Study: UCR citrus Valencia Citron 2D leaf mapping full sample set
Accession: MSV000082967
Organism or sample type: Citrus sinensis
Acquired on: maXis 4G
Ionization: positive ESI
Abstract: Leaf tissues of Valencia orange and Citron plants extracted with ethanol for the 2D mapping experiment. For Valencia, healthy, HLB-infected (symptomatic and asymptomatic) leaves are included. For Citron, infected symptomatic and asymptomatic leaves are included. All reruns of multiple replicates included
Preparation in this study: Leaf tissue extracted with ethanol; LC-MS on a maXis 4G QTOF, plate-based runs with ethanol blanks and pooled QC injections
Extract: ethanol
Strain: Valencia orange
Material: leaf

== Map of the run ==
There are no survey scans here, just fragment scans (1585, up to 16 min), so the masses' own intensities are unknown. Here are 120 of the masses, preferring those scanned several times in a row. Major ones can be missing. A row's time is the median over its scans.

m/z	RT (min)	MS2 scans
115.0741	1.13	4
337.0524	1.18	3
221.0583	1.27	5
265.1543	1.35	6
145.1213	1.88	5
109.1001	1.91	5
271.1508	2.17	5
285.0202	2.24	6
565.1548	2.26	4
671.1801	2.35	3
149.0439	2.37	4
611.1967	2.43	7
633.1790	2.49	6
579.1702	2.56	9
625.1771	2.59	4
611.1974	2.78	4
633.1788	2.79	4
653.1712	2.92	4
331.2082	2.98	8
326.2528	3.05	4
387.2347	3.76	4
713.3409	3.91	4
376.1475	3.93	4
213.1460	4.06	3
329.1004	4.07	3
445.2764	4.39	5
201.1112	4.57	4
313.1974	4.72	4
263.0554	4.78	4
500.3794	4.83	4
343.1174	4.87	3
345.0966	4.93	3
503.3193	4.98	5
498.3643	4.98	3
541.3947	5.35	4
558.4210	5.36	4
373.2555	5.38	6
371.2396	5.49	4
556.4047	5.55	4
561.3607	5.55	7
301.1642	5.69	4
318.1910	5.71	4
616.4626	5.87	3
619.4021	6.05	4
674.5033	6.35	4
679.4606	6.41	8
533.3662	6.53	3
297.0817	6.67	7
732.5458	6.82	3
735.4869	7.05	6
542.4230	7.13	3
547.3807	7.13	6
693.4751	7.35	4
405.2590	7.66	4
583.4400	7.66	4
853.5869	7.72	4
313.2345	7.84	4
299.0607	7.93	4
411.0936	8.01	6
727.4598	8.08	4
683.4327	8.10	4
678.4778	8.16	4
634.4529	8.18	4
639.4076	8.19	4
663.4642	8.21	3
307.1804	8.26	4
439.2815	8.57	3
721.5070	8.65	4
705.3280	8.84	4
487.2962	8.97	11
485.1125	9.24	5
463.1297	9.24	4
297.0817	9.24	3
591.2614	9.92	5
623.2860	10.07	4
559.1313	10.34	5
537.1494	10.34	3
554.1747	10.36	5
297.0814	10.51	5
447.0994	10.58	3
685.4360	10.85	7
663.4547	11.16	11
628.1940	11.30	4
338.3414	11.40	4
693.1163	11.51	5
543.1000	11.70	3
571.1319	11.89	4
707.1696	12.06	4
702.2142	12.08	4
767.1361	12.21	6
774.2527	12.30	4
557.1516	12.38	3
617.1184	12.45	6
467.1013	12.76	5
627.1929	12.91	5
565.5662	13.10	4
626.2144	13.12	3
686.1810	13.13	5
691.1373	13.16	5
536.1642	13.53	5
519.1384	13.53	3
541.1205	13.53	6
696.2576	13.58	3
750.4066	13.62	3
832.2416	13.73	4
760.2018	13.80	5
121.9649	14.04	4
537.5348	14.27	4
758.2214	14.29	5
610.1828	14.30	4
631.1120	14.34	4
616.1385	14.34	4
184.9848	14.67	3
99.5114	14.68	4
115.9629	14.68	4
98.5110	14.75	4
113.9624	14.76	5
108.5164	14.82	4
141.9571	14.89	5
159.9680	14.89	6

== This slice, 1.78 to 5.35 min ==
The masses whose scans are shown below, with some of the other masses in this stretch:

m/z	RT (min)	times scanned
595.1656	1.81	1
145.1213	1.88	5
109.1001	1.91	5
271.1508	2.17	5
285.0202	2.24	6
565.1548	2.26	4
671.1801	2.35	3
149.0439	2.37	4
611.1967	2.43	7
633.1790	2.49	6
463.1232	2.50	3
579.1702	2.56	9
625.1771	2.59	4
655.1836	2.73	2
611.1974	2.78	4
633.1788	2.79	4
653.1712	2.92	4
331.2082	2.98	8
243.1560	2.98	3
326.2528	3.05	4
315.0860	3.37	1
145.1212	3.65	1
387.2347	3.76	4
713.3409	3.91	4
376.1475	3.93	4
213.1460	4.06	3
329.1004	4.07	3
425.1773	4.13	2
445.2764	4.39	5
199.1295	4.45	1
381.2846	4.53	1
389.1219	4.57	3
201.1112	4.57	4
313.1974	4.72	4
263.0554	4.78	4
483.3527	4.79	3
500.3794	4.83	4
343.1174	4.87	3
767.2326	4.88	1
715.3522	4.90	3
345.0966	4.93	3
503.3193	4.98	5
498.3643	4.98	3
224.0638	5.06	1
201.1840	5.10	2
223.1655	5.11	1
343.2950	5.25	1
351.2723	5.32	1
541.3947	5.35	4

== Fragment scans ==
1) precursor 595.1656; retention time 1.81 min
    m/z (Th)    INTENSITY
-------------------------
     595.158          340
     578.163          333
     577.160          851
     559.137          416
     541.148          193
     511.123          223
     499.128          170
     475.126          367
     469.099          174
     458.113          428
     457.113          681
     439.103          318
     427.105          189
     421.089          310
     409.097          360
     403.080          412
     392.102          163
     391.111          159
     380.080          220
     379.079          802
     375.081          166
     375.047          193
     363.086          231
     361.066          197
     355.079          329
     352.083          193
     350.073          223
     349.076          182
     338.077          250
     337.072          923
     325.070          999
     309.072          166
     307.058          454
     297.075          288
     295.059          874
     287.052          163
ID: Tentative: Vicenin 2 (C27H30O15, [M+H]+), O=c1cc(-c2ccc(O)cc2)oc2c(C3OC(CO)C(O)C(O)C3O)c(O)c(C3OC(CO)C(O)C(O)C3O)c(O)c12, or a close isomer. The spectrum does not separate it from 5,7-dihydroxy-3-(4-hydroxyphenyl)-6,8-bis[3,4,5-trihydroxy-6-(hydroxymethyl)oxan-2-yl]chromen-4-one (O=c1c(-c2ccc(O)cc2)coc2c(C3OC(CO)C(O)C(O)C3O)c(O)c(C3OC(CO)C(O)C(O)C3O)c(O)c12). Compound class: Flavonoids.
Peaks: 595.158 = precursor; 511.123 = C26H23O11+; 475.126 = C23H23O11+; 457.113 = C23H21O10+; 439.103 = C16H23O14+; 427.105 = C15H23O14+; 409.097 = C15H21O13+; 355.079 = C19H15O7+; 349.076 = C13H17O11+; 337.072 = C19H13O6+; 325.070 = C18H13O6+; 307.058 = C18H11O5+; 295.059 = C17H11O5+

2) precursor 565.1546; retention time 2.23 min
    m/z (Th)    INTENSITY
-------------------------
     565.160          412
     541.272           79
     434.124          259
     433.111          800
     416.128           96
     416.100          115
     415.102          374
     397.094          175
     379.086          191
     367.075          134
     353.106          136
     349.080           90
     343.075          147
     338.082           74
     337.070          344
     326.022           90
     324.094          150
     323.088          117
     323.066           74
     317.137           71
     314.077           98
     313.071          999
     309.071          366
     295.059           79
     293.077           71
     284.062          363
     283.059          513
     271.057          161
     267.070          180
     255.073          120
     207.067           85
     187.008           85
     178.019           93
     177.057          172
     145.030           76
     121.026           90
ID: Formula C26H28O14, ion [M+H]+. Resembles Isovitexin 2''-O-arabinoside (C1OC(OC2C(c3c(O)cc4oc(-c5ccc(O)cc5)cc(=O)c4c3O)OC(CO)C(O)C2O)C(O)C(O)C1O) but not peak for peak; possibly an isomer. Could also be O=c1c(-c2ccc(O)cc2)coc2c(C3OC(CO)C(O)C(OC4OCC(O)C(O)C4O)C3O)c(O)cc(O)c12.
Peaks: 565.160 = precursor; 433.111 = C21H21O10+; 415.102 = C21H19O9+; 379.086 = C14H19O12+; 337.070 = C19H13O6+; 323.088 = C19H15O5+; 313.071 = C17H13O6+; 295.059 = C17H11O5+; 283.059 = C16H11O5+; 271.057 = C15H11O5+

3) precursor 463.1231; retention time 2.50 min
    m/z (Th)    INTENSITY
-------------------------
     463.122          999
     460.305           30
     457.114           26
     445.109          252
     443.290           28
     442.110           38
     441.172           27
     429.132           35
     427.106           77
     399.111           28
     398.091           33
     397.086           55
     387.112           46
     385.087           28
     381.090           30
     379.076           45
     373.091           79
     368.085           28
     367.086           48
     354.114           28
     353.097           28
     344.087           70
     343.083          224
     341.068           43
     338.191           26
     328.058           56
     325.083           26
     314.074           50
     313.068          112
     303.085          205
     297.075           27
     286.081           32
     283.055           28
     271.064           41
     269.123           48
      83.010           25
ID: Ion formula C22H23O11+; adduct and structure open. May be an in-source fragment. Estimated probability 0.99.
Peaks: 463.122 = precursor; 445.109 = C22H21O10+ loss of H2O; 373.091 = C19H17O8+ loss of C3H6O3; 343.083 = C18H15O7+; 313.068 = C17H13O6+; 303.085 = C16H15O6+; 297.075 = C17H13O5+; 271.064 = C8H15O10+

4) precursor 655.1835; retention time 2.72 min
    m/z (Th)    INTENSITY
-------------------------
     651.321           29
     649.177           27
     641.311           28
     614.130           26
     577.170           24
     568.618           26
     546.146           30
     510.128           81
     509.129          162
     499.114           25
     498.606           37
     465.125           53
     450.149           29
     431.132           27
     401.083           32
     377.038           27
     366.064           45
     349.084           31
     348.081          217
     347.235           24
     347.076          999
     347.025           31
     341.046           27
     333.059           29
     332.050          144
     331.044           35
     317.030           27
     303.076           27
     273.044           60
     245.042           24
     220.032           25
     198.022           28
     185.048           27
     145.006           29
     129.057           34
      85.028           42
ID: Ion formula C29H35O17+; adduct and structure open. Estimated probability 1.00.
Peaks: 509.129 = C23H25O13+; 465.125 = C18H25O14+; 347.076 = C17H15O8+; 273.044 = C7H13O11+; 85.028 = C4H5O2+

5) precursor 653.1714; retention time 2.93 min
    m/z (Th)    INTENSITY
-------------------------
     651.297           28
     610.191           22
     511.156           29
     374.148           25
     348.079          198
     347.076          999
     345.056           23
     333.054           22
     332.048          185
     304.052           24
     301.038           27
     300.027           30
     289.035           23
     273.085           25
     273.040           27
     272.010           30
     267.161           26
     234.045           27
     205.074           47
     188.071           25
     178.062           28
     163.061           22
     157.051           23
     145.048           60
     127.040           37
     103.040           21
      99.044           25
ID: Ion formula C29H33O17+; adduct and structure open. Estimated probability 1.00.
Peaks: 347.076 = C17H15O8+; 145.048 = C6H9O4+

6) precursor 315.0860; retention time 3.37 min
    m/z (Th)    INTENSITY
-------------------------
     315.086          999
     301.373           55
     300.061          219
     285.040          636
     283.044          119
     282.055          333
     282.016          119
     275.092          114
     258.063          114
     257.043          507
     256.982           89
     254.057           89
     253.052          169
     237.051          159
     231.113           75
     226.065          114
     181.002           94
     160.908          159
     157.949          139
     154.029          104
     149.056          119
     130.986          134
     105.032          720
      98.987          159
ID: Likely formula C17H14O6 ([M+H]+, ion C17H15O6+). Estimated probability 0.91.
Ranked candidates for C17H14O6 [M+H]+: Flavone + 2O + 2MeO, COc1c(-c2ccccc2)oc2c(OC)c(O)cc(O)c2c1=O 0.20; 5,6-dihydroxy-7,8-dimethoxyflavone, COc1c(O)c(O)c2c(=O)cc(-c3ccccc3)oc2c1OC 0.06; 5,8-Dihydroxy-6,7-dimethoxyflavone, COc1c(OC)c(O)c2c(=O)cc(-c3ccccc3)oc2c1O 0.03; 5,7-Dihydroxy-3,6-dimethoxyflavone, COc1c(O)cc2oc(-c3ccccc3)c(OC)c(=O)c2c1O 0.03; something else 0.68
Peaks: 315.086 = precursor; 285.040 = C15H9O6+ loss of C2H6; 257.043 = C14H9O5+ loss of C3H6O; 105.032 = C7H5O+

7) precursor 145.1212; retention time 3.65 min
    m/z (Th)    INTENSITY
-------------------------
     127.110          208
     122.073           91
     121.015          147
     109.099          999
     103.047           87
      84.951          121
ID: Ion formula probably C8H17O2+. This scan alone may not settle the call.

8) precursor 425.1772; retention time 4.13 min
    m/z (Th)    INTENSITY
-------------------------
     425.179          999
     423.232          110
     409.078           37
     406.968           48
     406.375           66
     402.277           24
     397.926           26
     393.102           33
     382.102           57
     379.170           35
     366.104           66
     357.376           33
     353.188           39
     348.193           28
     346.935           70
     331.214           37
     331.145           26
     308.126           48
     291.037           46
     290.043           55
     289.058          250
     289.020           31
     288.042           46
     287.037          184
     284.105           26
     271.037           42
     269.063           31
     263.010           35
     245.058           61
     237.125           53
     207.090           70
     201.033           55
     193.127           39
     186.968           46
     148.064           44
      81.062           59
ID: Losses from the precursor: CH2O2 to 379.170, C3H9N to 366.104. No formula scored well. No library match.

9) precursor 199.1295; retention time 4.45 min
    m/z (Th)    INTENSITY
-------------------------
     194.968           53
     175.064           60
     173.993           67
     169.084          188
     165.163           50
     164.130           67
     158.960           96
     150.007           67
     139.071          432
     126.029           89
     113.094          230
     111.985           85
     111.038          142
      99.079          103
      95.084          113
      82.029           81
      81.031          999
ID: No formula scored well. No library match.

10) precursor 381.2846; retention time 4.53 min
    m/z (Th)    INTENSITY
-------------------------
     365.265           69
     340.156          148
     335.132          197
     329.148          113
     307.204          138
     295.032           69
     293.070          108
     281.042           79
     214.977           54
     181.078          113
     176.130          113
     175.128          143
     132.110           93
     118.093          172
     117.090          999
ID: Ion formula probably C19H41O7+. Some main peaks are unassigned, so the spectrum may be mixed.

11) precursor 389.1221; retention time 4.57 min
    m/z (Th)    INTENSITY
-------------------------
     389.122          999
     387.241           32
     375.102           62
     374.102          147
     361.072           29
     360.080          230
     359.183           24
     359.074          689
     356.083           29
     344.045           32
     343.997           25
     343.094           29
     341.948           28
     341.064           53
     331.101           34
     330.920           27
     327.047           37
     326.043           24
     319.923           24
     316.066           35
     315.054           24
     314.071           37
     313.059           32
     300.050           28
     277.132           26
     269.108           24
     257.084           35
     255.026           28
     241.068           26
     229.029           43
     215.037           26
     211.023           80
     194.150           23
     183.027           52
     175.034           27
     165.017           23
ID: Likely formula C20H20O8 ([M+H]+, ion C20H21O8+). Estimated probability 0.94. Likely class: Flavonoids.
Peaks: 389.122 = precursor; 359.074 = C18H15O8+ loss of C2H6; 341.064 = C18H13O7+; 327.047 = C17H11O7+; 211.023 = C9H7O6+; 183.027 = C8H7O5+

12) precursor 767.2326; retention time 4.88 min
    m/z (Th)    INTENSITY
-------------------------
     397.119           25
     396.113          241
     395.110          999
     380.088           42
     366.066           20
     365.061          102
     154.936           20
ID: Ion formula C40H40NaO14+; adduct and structure open. Estimated probability 1.00. Likely class: Flavonoids.

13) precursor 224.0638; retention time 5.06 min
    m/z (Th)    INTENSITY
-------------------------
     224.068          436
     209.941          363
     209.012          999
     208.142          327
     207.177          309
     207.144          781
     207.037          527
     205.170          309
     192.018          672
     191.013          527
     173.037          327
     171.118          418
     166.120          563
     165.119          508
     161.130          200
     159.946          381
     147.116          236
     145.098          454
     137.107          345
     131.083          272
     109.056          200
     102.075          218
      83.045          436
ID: Losses from the precursor: NH3 to 207.037, C2H8NO4P to 83.045. No formula scored well. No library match.

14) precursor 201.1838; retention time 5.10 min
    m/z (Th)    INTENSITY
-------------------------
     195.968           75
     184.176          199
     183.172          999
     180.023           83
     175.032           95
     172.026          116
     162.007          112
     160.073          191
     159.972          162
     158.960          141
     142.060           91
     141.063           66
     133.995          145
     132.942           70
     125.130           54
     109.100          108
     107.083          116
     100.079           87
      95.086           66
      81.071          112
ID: Ion formula probably C12H25O2+.

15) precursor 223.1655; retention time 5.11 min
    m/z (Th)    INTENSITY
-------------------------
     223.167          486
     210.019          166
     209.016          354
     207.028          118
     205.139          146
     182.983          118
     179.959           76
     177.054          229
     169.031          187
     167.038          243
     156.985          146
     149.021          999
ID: Ion formula C12H24NaO2+; adduct and structure open. Another ion of the same compound would help confirm this. Some main peaks are unassigned, so the spectrum may be mixed.

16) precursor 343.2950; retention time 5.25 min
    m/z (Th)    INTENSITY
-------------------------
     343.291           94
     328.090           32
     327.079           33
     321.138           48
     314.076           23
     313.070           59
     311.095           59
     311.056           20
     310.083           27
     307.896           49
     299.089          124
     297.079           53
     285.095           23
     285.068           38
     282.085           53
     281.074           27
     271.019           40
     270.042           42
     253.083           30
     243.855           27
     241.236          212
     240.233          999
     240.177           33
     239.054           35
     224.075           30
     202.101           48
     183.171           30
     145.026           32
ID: Ion formula probably C19H39N2O3+. Estimated probability 0.88. Likely class: Carboxylic acids and derivatives.
Peaks: 343.291 = precursor; 240.233 = C15H30NO+

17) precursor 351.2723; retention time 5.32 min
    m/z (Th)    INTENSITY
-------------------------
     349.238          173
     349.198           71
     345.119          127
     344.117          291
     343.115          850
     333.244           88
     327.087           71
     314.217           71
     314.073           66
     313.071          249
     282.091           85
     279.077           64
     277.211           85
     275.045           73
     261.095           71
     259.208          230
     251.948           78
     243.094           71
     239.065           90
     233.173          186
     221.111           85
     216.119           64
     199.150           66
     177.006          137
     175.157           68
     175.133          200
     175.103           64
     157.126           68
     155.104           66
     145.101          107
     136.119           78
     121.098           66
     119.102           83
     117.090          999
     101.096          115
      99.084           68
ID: Ion formula probably C18H39O6+. This scan alone may not settle the call.

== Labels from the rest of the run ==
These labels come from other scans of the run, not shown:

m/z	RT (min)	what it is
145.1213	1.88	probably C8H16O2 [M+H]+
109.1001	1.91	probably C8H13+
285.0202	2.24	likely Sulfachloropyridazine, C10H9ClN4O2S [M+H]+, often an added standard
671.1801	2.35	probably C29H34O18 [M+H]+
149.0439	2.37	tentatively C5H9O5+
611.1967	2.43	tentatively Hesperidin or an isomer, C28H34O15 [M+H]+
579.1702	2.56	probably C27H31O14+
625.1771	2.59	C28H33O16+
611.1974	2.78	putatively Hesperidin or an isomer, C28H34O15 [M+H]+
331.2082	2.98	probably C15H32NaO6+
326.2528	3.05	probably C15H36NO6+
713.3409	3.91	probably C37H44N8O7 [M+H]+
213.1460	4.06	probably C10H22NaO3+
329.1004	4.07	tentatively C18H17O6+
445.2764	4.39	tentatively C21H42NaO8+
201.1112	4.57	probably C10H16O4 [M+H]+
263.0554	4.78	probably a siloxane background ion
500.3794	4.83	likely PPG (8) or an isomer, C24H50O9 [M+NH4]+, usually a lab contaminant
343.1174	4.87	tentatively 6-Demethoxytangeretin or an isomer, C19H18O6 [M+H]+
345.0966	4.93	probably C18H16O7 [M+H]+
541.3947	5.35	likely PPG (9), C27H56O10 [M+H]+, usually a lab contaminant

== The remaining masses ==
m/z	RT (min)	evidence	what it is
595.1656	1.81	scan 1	tentatively Vicenin 2 or an isomer, C27H30O15 [M+H]+
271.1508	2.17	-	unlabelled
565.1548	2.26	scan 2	tentatively Isovitexin 2''-O-arabinoside or an isomer, C26H28O14 [M+H]+
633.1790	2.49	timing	probably [M+Na]+ of the molecule that gives 611.1967 (tentatively Hesperidin or an isomer)
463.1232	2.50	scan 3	C22H23O11+
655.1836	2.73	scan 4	C29H35O17+
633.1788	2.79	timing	probably [M+Na]+ of the molecule that gives 611.1974 (putatively Hesperidin or an isomer)
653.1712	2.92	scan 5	C29H33O17+
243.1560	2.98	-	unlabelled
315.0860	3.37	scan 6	probably C17H14O6 [M+H]+
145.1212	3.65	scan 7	tentatively C8H17O2+
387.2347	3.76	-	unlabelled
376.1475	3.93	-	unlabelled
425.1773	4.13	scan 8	unlabelled
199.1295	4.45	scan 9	unlabelled
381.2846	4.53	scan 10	tentatively C19H41O7+ (the spectrum may be mixed)
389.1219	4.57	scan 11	probably C20H20O8 [M+H]+
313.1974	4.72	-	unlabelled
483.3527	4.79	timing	probably [M+H]+ of the molecule that gives 500.3794 (likely PPG (8) or an isomer), usually a lab contaminant
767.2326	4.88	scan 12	C40H40NaO14+
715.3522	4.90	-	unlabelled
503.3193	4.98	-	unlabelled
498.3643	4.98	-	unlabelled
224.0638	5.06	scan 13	unlabelled
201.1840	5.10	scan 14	tentatively C12H25O2+
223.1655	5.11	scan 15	probably C12H24NaO2+ (the spectrum may be mixed)
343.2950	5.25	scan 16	tentatively C19H39N2O3+
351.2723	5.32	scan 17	tentatively C18H39O6+

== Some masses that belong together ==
- At 2.43 min, 2 masses probably come from one molecule, tentatively Hesperidin or an isomer (C28H34O15): 611.1967 [M+H]+ and 633.1790 [M+Na]+.
- At 2.78 min, 2 masses probably come from one molecule, putatively Hesperidin or an isomer (C28H34O15): 611.1974 [M+H]+ and 633.1788 [M+Na]+.
- At 4.83 min, 2 masses probably come from one molecule, likely PPG (8) or an isomer (C24H50O9), usually a lab contaminant: 500.3794 [M+NH4]+ and 483.3527 [M+H]+.